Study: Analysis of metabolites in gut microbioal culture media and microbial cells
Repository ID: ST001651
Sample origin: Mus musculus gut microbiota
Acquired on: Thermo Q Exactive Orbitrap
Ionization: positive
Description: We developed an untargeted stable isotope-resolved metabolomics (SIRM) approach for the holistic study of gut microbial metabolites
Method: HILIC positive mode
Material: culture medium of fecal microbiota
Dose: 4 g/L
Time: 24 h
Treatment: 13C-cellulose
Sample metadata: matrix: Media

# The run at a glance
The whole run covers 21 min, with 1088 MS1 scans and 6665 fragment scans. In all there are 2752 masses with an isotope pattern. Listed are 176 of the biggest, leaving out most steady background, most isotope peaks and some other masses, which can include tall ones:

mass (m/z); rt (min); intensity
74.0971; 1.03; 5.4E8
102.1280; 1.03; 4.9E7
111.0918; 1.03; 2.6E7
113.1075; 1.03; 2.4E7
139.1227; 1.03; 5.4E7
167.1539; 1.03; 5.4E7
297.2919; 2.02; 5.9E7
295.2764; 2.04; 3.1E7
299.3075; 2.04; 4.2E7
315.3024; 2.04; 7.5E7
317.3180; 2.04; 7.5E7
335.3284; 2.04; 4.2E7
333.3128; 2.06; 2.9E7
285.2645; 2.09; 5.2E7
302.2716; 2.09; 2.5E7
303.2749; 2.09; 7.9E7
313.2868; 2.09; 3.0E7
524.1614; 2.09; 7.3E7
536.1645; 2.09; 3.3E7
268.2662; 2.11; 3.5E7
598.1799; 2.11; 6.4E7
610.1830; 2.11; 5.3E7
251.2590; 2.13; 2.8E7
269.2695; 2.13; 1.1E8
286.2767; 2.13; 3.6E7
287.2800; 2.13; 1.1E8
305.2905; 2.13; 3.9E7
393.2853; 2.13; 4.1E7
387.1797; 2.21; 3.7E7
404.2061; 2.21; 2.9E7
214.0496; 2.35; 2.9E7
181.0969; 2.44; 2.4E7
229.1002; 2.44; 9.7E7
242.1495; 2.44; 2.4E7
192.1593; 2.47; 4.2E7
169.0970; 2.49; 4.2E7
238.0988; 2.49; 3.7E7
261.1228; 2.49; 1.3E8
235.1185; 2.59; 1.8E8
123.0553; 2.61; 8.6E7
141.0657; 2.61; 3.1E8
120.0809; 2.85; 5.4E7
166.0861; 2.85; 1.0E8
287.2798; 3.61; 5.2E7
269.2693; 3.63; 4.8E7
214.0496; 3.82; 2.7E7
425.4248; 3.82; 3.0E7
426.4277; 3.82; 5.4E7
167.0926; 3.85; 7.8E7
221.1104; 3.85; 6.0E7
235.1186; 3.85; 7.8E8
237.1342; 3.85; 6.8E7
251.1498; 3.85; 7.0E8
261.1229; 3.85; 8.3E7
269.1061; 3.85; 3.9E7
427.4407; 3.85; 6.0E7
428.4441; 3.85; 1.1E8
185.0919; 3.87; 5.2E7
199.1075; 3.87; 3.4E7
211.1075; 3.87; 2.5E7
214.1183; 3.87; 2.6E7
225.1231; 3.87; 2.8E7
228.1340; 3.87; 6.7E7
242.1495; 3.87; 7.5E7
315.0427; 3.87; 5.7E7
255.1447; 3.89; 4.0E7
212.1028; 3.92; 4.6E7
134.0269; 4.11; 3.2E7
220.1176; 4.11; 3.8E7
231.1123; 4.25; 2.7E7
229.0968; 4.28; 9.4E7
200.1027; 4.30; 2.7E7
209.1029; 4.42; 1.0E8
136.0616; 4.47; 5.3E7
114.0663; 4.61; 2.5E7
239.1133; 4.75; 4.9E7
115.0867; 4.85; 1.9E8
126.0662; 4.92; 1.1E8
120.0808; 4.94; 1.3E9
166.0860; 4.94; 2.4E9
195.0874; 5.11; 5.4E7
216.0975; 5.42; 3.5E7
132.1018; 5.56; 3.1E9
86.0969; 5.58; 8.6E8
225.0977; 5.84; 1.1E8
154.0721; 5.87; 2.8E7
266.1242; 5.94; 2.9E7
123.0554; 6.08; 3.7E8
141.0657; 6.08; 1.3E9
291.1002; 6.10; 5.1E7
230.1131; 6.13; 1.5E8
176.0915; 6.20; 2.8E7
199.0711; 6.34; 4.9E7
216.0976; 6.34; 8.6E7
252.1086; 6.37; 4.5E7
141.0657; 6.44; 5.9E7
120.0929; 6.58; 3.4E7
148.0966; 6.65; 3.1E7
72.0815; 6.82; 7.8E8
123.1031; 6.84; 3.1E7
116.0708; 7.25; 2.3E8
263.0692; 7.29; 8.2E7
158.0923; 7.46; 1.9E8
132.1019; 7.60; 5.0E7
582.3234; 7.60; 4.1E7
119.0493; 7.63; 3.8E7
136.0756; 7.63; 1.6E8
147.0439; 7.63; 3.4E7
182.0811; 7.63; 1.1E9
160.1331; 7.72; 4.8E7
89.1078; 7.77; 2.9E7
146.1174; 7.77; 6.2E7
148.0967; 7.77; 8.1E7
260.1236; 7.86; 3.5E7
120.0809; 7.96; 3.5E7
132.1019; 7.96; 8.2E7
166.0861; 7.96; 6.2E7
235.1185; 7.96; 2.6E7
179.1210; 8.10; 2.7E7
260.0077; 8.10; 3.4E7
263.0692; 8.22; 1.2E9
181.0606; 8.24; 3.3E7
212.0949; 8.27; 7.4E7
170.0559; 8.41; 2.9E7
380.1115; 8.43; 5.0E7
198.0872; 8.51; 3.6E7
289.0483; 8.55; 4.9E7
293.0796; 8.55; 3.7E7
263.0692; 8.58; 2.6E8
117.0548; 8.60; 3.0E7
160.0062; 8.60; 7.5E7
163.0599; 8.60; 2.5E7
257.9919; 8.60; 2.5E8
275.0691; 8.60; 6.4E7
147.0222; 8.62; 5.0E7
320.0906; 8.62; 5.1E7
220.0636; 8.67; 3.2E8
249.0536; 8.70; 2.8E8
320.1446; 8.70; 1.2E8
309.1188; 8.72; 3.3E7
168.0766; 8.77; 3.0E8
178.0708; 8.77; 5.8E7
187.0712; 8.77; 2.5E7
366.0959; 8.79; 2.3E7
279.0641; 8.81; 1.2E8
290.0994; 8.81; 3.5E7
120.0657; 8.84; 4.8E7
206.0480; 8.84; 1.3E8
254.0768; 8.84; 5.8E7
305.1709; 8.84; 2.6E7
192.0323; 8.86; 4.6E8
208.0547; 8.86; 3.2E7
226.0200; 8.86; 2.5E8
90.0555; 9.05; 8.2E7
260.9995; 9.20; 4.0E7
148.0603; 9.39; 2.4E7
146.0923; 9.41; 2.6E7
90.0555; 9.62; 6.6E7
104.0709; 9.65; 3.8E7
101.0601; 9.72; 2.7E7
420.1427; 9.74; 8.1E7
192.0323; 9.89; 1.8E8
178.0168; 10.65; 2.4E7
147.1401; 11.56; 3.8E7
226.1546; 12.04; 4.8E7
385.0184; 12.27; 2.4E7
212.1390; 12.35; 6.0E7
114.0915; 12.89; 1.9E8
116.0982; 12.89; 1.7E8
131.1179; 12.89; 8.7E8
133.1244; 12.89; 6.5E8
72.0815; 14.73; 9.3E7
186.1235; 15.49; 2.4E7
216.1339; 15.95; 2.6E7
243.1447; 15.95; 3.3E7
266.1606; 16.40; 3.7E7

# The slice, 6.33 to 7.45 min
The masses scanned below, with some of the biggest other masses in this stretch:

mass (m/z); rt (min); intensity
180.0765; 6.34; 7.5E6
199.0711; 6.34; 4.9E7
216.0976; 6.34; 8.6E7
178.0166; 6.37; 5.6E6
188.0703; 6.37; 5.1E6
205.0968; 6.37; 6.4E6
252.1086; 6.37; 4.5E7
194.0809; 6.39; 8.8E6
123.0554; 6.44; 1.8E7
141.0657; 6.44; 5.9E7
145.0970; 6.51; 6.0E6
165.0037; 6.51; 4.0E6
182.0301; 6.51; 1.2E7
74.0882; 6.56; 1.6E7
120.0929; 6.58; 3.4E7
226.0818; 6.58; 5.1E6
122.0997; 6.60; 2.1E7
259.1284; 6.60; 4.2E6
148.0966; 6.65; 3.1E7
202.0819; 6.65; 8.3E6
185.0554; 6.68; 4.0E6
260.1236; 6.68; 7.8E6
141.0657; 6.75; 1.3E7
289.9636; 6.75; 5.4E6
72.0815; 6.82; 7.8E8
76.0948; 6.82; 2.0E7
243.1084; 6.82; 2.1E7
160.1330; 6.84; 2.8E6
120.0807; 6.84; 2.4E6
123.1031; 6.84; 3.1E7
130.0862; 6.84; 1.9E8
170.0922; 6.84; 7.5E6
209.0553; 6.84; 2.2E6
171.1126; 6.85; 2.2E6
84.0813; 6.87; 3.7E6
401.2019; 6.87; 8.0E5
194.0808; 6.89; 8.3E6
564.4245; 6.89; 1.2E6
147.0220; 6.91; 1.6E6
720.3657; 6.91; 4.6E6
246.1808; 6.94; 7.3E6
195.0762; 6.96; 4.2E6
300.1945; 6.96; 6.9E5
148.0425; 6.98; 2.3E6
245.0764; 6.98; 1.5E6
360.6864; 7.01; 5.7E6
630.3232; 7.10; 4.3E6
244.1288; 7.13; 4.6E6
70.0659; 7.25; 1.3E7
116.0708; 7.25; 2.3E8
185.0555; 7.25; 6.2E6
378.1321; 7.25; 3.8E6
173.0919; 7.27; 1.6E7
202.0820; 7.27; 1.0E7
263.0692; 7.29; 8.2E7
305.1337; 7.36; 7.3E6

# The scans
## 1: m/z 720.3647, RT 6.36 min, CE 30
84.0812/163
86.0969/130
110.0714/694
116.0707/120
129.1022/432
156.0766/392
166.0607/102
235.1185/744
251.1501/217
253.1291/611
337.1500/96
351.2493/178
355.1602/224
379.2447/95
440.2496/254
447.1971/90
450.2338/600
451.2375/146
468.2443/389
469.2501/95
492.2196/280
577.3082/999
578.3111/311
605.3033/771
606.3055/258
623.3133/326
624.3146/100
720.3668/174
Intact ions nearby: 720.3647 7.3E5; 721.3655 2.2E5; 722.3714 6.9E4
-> C32H50N9O10+; most likely C32H49N9O10 as [M+H]+. No structure assigned. Confidence 0.92.
Peak assignments:
- 720.3668 = precursor
- 623.3133 = C27H43N8O9+
- 605.3033 = C27H41N8O8+
- 577.3082 = C26H41N8O7+
- 492.2196 = C21H30N7O7+
- 447.1971 = C19H31N2O10+
- 166.0607 = C7H8N3O2+
- 156.0766 = C6H10N3O2+
- 129.1022 = C6H13N2O+
- 116.0707 = C5H10NO2+
- 110.0714 = C5H8N3+
- 86.0969 = C5H12N+
- 84.0812 = C5H10N+

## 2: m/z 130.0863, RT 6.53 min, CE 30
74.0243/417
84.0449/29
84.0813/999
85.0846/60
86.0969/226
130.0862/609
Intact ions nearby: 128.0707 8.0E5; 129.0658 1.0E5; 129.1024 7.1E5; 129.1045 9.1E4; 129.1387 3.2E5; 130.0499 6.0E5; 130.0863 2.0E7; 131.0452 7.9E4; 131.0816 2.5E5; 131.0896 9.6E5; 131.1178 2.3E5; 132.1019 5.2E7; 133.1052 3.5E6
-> Composition C6H12NO2+; not identified further. Confidence 1.00.
Peak assignments:
- 130.0862 = precursor
- 86.0969 = C5H12N+
- 84.0813 = C5H10N+
- 74.0243 = C2H4NO2+

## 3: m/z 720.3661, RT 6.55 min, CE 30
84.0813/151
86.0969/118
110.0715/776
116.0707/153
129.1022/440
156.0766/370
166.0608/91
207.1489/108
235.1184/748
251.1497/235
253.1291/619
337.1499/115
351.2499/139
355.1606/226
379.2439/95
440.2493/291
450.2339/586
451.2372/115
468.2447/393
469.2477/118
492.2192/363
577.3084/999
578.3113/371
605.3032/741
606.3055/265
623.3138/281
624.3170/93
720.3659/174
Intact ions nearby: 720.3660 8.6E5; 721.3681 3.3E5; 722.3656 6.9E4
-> C32H50N9O10+; most likely C32H49N9O10 as [M+H]+. No structure assigned. Confidence 0.92.
Peak assignments:
- 720.3659 = precursor
- 623.3138 = C27H43N8O9+
- 605.3032 = C27H41N8O8+
- 577.3084 = C26H41N8O7+
- 492.2192 = C21H30N7O7+
- 468.2447 = C21H34N5O7+
- 207.1489 = C12H19N2O+
- 166.0608 = C7H8N3O2+
- 156.0766 = C6H10N3O2+
- 129.1022 = C6H13N2O+
- 116.0707 = C5H10NO2+
- 110.0715 = C5H8N3+
- 86.0969 = C5H12N+
- 84.0813 = C5H10N+

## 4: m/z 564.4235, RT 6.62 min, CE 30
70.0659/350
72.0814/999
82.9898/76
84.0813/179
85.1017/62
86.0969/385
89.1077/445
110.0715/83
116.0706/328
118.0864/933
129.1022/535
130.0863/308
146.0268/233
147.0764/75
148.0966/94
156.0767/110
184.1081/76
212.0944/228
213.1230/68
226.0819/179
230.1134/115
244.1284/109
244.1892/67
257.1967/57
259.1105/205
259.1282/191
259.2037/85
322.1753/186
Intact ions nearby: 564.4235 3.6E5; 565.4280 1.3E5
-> Fragments with one fitting formula: 156.0767 C6H10N3O2+, 148.0966 C6H14NO3+, 147.0764 C5H11N2O3+, 130.0863 C6H12NO2+, 129.1022 C6H13N2O+, 118.0864 C5H12NO2+, 116.0706 C5H10NO2+, 110.0715 C5H8N3+, 89.1077 C4H13N2+, 86.0969 C5H12N+, 85.1017 C6H13+, 84.0813 C5H10N+, 72.0814 C4H10N+, 70.0659 C4H8N+. Possible markers: 86.0969 (leucine or isoleucine immonium), 84.0813 (lysine or pipecolate immonium), 70.0659 (proline immonium). Formula: undetermined. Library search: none.

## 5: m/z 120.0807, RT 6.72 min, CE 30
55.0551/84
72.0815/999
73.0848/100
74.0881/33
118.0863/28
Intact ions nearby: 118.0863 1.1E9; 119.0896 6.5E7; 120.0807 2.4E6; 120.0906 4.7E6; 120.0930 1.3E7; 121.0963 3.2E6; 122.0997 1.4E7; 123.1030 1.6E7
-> Tentative composition C8H10N+. May be an in-source fragment. The spectrum may be mixed.

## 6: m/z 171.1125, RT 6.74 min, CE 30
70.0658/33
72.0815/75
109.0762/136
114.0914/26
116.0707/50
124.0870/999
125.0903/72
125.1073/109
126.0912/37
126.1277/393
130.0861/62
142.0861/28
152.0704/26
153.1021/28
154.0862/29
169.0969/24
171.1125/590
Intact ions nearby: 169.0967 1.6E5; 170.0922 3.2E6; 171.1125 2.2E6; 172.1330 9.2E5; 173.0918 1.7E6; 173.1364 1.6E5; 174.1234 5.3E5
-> C8H15N2O2+; most likely C8H14N2O2 as [M+H]+. No structure assigned.

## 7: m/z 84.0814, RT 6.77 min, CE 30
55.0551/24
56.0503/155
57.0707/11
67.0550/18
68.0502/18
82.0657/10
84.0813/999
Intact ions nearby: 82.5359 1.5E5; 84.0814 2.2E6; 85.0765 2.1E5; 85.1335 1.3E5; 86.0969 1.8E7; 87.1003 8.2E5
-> This mass peaks at the same time as that of scan 1, whose fragments include this mass, so it may be a piece formed before the scan. From this scan alone: Precursor loses NH3 to 67.0550, C2H4 to 56.0503. Fragments with one fitting formula: 82.0657 C5H8N+, 68.0502 C4H6N+, 67.0550 C5H7+. Formula: undetermined. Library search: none.

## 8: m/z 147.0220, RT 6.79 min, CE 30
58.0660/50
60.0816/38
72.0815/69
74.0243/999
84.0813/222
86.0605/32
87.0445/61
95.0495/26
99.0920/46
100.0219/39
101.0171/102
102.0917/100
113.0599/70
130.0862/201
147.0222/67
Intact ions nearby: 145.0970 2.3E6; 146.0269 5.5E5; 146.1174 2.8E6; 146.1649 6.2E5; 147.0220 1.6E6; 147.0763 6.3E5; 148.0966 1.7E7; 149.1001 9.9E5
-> Tentative composition C4H7N2O2S+. The call may need more than this one scan. Confidence 0.61.
Peak assignments:
- 147.0222 = precursor
- 101.0171 = C3H5N2S+
- 87.0445 = C4H7O2+
- 74.0243 = C2H4NO2+

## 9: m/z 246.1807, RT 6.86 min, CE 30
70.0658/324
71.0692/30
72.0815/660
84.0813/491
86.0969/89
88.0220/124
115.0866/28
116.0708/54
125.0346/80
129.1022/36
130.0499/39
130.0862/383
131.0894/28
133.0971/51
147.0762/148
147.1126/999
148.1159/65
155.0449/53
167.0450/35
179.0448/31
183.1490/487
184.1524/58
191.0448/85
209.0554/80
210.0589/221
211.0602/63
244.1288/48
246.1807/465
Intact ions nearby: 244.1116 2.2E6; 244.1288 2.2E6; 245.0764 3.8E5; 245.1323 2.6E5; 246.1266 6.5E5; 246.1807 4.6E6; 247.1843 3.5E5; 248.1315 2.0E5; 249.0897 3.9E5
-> C11H24N3O3+; most likely C11H23N3O3 as [M+H]+. No structure assigned. Confidence 0.97. Class: Carboxylic acids and derivatives.
Peak assignments:
- 246.1807 = precursor
- 183.1490 = C10H19N2O+
- 147.1126 = C6H15N2O2+
- 147.0762 = C5H11N2O3+
- 133.0971 = C5H13N2O2+
- 130.0862 = C6H12NO2+
- 125.0346 = C5H5N2O2+
- 116.0708 = C5H10NO2+
- 86.0969 = C5H12N+
- 84.0813 = C5H10N+
- 72.0815 = C4H10N+
- 70.0658 = C4H8N+

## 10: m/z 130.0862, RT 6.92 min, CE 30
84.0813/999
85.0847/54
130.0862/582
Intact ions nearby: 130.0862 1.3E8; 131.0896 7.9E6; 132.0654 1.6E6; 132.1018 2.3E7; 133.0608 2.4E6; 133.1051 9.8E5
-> C6H12NO2+; most likely C6H11NO2 as [M+H]+. No structure assigned. Confidence 0.97.
Peak assignments:
- 130.0862 = precursor
- 84.0813 = C5H10N+

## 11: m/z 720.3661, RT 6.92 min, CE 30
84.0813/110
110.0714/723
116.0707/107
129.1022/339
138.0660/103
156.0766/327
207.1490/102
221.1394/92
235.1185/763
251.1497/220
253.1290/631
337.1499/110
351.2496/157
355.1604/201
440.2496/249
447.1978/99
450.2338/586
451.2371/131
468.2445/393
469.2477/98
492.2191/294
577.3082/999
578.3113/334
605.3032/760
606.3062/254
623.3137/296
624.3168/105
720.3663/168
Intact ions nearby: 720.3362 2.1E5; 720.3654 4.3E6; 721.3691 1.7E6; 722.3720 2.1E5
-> C32H50N9O10+; most likely C32H49N9O10 as [M+H]+. No structure assigned. Confidence 0.92.
Peak assignments:
- 720.3663 = precursor
- 623.3137 = C27H43N8O9+
- 605.3032 = C27H41N8O8+
- 577.3082 = C26H41N8O7+
- 492.2191 = C21H30N7O7+
- 207.1490 = C12H19N2O+
- 156.0766 = C6H10N3O2+
- 138.0660 = C6H8N3O+
- 129.1022 = C6H13N2O+
- 116.0707 = C5H10NO2+
- 110.0714 = C5H8N3+
- 84.0813 = C5H10N+

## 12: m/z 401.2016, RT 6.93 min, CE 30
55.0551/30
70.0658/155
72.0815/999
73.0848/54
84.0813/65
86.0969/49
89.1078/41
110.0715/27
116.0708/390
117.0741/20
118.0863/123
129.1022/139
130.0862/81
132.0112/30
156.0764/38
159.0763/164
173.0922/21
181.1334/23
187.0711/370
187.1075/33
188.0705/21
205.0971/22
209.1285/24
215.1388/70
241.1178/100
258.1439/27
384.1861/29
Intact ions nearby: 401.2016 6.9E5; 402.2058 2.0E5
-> C17H29N4O7+; most likely C17H28N4O7 as [M+H]+. No structure assigned. Confidence 0.94.
Peak assignments:
- 241.1178 = C11H17N2O4+
- 215.1388 = C10H19N2O3+
- 187.0711 = C7H11N2O4+
- 159.0763 = C6H11N2O3+
- 130.0862 = C6H12NO2+
- 129.1022 = C6H13N2O+
- 118.0863 = C5H12NO2+
- 116.0708 = C5H10NO2+
- 89.1078 = C4H13N2+
- 86.0969 = C5H12N+
- 84.0813 = C5H10N+
- 72.0815 = C4H10N+
- 70.0658 = C4H8N+

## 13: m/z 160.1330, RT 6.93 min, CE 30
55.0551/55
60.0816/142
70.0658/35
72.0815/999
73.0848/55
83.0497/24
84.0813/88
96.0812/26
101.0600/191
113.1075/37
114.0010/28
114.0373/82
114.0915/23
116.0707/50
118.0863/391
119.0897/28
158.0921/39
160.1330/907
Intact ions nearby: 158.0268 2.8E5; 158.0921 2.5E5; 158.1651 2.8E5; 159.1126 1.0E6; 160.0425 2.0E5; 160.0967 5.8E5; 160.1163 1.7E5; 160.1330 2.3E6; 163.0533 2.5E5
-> Composition C8H18NO2+; not identified further. Confidence 1.00.
Peak assignments:
- 160.1330 = precursor
- 118.0863 = C5H12NO2+
- 116.0707 = C5H10NO2+
- 101.0600 = C5H9O2+
- 84.0813 = C5H10N+
- 72.0815 = C4H10N+
- 60.0816 = C3H10N+
- 55.0551 = C4H7+

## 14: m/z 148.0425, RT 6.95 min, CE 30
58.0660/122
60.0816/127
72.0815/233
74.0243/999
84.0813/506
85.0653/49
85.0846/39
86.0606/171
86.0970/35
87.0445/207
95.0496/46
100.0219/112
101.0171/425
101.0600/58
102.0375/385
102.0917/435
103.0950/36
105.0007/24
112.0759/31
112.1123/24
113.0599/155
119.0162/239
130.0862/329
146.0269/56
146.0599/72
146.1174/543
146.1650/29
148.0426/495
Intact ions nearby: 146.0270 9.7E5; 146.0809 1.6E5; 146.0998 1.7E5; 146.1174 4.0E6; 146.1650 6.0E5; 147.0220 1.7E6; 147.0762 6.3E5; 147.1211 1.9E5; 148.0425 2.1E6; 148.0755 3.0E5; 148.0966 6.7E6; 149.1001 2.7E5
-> C5H10NO2S+; most likely C5H9NO2S as [M+H]+. No structure assigned. Confidence 0.92. Class: Carboxylic acids and derivatives.
Peak assignments:
- 148.0426 = precursor
- 119.0162 = C4H7O2S+
- 102.0375 = C4H8NS+
- 101.0600 = C5H9O2+
- 100.0219 = C4H6NS+
- 87.0445 = C4H7O2+
- 86.0606 = C4H8NO+
- 85.0653 = C5H9O+
- 84.0813 = C5H10N+
- 74.0243 = C2H4NO2+
- 72.0815 = C4H10N+
- 60.0816 = C3H10N+
- 58.0660 = C3H8N+

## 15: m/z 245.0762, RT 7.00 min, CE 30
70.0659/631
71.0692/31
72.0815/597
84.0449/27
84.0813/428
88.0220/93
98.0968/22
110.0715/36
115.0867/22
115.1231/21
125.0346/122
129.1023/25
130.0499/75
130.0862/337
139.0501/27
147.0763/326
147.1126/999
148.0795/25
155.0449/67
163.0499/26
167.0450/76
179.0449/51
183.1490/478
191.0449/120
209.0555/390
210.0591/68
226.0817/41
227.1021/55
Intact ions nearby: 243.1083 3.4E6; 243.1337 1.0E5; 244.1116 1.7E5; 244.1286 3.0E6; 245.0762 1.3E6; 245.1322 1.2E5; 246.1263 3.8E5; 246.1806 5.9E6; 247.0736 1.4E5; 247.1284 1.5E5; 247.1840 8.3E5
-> Composition C9H13N2O6+; not identified further. Confidence 1.00.
Peak assignments:
- 209.0555 = C9H9N2O4+
- 191.0449 = C9H7N2O3+
- 179.0449 = C8H7N2O3+
- 167.0450 = C7H7N2O3+
- 155.0449 = C6H7N2O3+
- 147.0763 = C5H11N2O3+
- 130.0862 = C6H12NO2+
- 130.0499 = C5H8NO3+
- 125.0346 = C5H5N2O2+
- 84.0813 = C5H10N+
- 72.0815 = C4H10N+
- 70.0659 = C4H8N+

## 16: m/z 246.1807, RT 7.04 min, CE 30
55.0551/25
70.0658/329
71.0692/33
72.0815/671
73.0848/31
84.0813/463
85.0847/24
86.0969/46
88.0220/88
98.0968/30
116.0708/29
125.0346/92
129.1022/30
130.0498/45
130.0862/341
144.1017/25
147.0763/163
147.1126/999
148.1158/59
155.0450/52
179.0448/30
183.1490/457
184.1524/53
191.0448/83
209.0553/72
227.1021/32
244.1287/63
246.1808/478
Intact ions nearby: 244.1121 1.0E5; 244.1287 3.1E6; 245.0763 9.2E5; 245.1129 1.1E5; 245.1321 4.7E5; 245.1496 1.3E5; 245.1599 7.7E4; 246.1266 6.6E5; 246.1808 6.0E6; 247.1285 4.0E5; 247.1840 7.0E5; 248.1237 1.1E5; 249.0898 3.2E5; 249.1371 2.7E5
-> C11H24N3O3+; most likely C11H23N3O3 as [M+H]+. No structure assigned. Confidence 0.98.
Peak assignments:
- 246.1808 = precursor
- 183.1490 = C10H19N2O+
- 147.1126 = C6H15N2O2+
- 147.0763 = C5H11N2O3+
- 130.0862 = C6H12NO2+
- 130.0498 = C5H8NO3+
- 125.0346 = C5H5N2O2+
- 86.0969 = C5H12N+
- 84.0813 = C5H10N+
- 72.0815 = C4H10N+
- 70.0658 = C4H8N+

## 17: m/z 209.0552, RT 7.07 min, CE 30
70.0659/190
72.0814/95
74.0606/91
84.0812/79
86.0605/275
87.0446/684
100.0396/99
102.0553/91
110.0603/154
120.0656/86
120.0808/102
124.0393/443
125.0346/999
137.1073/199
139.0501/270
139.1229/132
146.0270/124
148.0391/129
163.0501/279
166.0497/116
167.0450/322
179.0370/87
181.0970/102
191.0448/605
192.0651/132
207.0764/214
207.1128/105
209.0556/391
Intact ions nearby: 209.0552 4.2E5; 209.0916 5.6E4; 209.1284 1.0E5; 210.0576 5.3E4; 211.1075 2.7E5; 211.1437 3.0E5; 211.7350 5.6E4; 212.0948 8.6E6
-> Tentative composition C9H9N2O4+. Confidence 0.82.
Peak assignments:
- 209.0556 = precursor
- 191.0448 = C9H7N2O3+
- 167.0450 = C7H7N2O3+
- 166.0497 = C8H8NO3+
- 163.0501 = C8H7N2O2+
- 148.0391 = C8H6NO2+
- 139.0501 = C6H7N2O2+
- 125.0346 = C5H5N2O2+
- 124.0393 = C6H6NO2+
- 110.0603 = C6H8NO+
- 100.0396 = C4H6NO2+

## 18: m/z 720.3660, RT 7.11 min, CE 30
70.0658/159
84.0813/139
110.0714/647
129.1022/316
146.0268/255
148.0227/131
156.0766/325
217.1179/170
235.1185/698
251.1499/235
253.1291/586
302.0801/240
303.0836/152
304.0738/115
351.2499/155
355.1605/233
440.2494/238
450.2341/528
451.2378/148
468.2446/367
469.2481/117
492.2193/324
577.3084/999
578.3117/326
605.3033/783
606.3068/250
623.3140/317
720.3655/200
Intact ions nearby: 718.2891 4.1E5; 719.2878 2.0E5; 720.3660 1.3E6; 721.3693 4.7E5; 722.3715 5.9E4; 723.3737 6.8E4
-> C32H50N9O10+; most likely C32H49N9O10 as [M+H]+. No structure assigned. Confidence 0.91.
Peak assignments:
- 720.3655 = precursor
- 623.3140 = C27H43N8O9+
- 605.3033 = C27H41N8O8+
- 577.3084 = C26H41N8O7+
- 492.2193 = C21H30N7O7+
- 304.0738 = C5H14N5O10+
- 217.1179 = C9H17N2O4+
- 156.0766 = C6H10N3O2+
- 129.1022 = C6H13N2O+
- 110.0714 = C5H8N3+
- 84.0813 = C5H10N+
- 70.0658 = C4H8N+

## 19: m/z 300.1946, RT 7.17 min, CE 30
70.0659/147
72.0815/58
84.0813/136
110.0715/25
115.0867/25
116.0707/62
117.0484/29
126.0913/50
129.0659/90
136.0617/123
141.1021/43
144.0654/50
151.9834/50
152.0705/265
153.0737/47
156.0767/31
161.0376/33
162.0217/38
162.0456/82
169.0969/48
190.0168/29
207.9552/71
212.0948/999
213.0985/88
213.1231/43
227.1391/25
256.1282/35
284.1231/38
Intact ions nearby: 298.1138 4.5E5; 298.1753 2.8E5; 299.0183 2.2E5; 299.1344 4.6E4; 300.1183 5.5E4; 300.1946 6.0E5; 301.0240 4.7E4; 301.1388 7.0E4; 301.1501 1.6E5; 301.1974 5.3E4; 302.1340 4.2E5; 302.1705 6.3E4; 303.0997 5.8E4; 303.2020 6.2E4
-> Fragments with one fitting formula: 152.0705 C8H10NO2+, 136.0617 C5H6N5+, 116.0707 C5H10NO2+, 84.0813 C5H10N+, 72.0815 C4H10N+, 70.0659 C4H8N+. Formula: undetermined. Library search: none.

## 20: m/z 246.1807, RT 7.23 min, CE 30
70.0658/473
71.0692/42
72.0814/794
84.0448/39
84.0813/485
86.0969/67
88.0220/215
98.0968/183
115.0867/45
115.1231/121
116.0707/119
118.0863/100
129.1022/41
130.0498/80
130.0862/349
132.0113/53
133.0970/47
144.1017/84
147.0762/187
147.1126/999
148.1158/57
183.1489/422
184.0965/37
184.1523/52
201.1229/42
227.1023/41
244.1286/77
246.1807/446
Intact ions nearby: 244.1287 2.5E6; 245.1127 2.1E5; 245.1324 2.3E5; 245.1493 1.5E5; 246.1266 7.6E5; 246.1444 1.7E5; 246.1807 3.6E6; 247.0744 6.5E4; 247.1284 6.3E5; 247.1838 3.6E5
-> C11H24N3O3+; most likely C11H23N3O3 as [M+H]+. No structure assigned. Confidence 0.97.
Peak assignments:
- 246.1807 = precursor
- 201.1229 = C9H17N2O3+
- 183.1489 = C10H19N2O+
- 147.1126 = C6H15N2O2+
- 147.0762 = C5H11N2O3+
- 144.1017 = C7H14NO2+
- 133.0970 = C5H13N2O2+
- 130.0862 = C6H12NO2+
- 130.0498 = C5H8NO3+
- 129.1022 = C6H13N2O+
- 118.0863 = C5H12NO2+
- 116.0707 = C5H10NO2+
- 115.1231 = C6H15N2+
- 115.0867 = C5H11N2O+
- 98.0968 = C6H12N+
- 86.0969 = C5H12N+
- 84.0813 = C5H10N+
- 72.0814 = C4H10N+
- 70.0658 = C4H8N+

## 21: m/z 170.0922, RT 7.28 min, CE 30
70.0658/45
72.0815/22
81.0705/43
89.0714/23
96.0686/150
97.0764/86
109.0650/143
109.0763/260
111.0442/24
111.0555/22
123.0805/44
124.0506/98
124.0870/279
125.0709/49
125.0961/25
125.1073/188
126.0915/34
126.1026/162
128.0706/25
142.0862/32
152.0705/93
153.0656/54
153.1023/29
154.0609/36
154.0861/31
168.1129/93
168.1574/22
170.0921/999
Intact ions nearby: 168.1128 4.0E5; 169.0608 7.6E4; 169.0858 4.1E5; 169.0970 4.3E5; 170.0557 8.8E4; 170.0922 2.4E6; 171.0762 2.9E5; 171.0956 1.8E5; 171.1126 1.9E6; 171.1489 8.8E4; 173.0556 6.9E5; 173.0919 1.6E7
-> C7H12N3O2+; most likely C7H11N3O2 as [M+H]+. No structure assigned. Confidence 0.99.
Peak assignments:
- 170.0921 = precursor
- 154.0609 = C6H8N3O2+
- 153.0656 = C7H9N2O2+
- 128.0706 = C6H10NO2+
- 126.1026 = C6H12N3+
- 125.0709 = C6H9N2O+
- 124.0870 = C6H10N3+
- 124.0506 = C5H6N3O+
- 111.0555 = C5H7N2O+
- 111.0442 = C6H7O2+
- 109.0763 = C6H9N2+
- 97.0764 = C5H9N2+
- 89.0714 = C3H9N2O+
- 81.0705 = C6H9+
- 72.0815 = C4H10N+
- 70.0658 = C4H8N+
Possible structures for C7H11N3O2 [M+H]+ (probability):
- 3-methylhistidine, Cn1cncc1CC(N)C(=O)O (15%)
- 1-Methyl-L-histidine, Cn1cnc(CC(N)C(=O)O)c1 (9%)
- something else (76%)

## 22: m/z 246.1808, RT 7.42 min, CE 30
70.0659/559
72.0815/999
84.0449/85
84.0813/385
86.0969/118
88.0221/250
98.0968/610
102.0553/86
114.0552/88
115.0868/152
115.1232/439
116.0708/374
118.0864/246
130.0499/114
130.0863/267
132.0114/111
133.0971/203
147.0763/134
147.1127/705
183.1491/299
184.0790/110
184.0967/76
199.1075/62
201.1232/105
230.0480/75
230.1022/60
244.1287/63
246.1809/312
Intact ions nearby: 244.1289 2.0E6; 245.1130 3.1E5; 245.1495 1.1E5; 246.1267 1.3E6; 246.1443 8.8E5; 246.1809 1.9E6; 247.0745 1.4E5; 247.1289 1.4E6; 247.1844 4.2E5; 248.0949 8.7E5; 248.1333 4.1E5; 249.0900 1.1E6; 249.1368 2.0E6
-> C11H24N3O3+; most likely C11H23N3O3 as [M+H]+. No structure assigned. Confidence 0.96. Class: Carboxylic acids and derivatives.
Peak assignments:
- 246.1809 = precursor
- 201.1232 = C9H17N2O3+
- 183.1491 = C10H19N2O+
- 147.1127 = C6H15N2O2+
- 147.0763 = C5H11N2O3+
- 133.0971 = C5H13N2O2+
- 130.0863 = C6H12NO2+
- 130.0499 = C5H8NO3+
- 118.0864 = C5H12NO2+
- 116.0708 = C5H10NO2+
- 115.1232 = C6H15N2+
- 115.0868 = C5H11N2O+
- 114.0552 = C5H8NO2+
- 102.0553 = C4H8NO2+
- 98.0968 = C6H12N+
- 86.0969 = C5H12N+
- 84.0813 = C5H10N+
- 84.0449 = C4H6NO+
- 72.0815 = C4H10N+
- 70.0659 = C4H8N+

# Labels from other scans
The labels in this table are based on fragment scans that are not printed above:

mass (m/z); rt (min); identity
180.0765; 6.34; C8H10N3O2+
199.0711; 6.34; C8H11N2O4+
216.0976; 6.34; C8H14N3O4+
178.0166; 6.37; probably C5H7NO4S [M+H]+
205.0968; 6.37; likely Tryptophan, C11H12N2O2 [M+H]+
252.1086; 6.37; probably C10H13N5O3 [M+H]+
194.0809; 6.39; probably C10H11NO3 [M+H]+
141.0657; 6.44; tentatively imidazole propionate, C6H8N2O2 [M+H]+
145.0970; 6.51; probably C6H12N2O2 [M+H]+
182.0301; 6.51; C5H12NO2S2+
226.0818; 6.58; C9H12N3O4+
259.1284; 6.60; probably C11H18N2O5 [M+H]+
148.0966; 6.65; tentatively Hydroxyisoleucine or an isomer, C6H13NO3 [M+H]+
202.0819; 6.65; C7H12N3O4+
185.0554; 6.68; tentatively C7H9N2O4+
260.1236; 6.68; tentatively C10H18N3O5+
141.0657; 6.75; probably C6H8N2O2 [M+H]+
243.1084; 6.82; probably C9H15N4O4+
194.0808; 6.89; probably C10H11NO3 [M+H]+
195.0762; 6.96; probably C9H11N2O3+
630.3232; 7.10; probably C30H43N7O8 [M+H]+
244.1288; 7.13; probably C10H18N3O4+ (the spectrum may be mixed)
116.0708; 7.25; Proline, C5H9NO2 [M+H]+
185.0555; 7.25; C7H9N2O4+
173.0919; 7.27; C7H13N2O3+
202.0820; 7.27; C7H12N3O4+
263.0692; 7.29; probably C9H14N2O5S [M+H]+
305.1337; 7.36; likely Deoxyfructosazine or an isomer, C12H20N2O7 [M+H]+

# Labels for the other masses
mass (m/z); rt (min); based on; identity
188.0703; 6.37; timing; probably [M+H-NH3]+ of the molecule that gives 205.0968 (likely Tryptophan)
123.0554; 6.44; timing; probably [M+H-H2O]+ of the molecule that gives 141.0657 (tentatively imidazole propionate)
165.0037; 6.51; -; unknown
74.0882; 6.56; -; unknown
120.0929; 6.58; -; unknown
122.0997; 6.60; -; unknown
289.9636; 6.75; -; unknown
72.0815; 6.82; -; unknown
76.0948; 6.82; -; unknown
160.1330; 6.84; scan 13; C8H18NO2+
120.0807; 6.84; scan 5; tentatively C8H10N+ (the spectrum may be mixed)
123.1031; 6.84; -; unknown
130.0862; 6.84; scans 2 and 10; probably C6H11NO2 [M+H]+
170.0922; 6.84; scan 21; probably C7H11N3O2 [M+H]+
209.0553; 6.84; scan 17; tentatively C9H9N2O4+
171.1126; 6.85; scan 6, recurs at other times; probably C8H14N2O2 [M+H]+ (perhaps background, or a peak's tail)
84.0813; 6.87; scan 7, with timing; probably an in-source fragment of the molecule that gives 130.0862 (C6H11NO2)
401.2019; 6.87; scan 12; probably C17H28N4O7 [M+H]+
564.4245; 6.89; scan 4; unknown
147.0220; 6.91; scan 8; tentatively C4H7N2O2S+
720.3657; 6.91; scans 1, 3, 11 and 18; probably C32H49N9O10 [M+H]+
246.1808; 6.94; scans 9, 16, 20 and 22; probably C11H23N3O3 [M+H]+
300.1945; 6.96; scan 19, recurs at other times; unknown (perhaps background, or a peak's tail)
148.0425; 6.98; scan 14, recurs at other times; probably C5H9NO2S [M+H]+ (perhaps background, or a peak's tail)
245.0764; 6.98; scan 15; C9H13N2O6+
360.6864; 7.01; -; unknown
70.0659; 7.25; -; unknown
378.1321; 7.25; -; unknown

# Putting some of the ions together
- At 6.37 min, 2 masses probably come from one molecule, likely Tryptophan (C11H12N2O2): 205.0968 [M+H]+ and 188.0703 [M+H-NH3]+.
- At 6.44 min, 2 masses probably come from one molecule, tentatively imidazole propionate (C6H8N2O2): 141.0657 [M+H]+ and 123.0554 [M+H-H2O]+.
- At 6.84 min, 2 masses probably come from one molecule, C6H11NO2: 130.0862 [M+H]+ and 84.0813 fragment.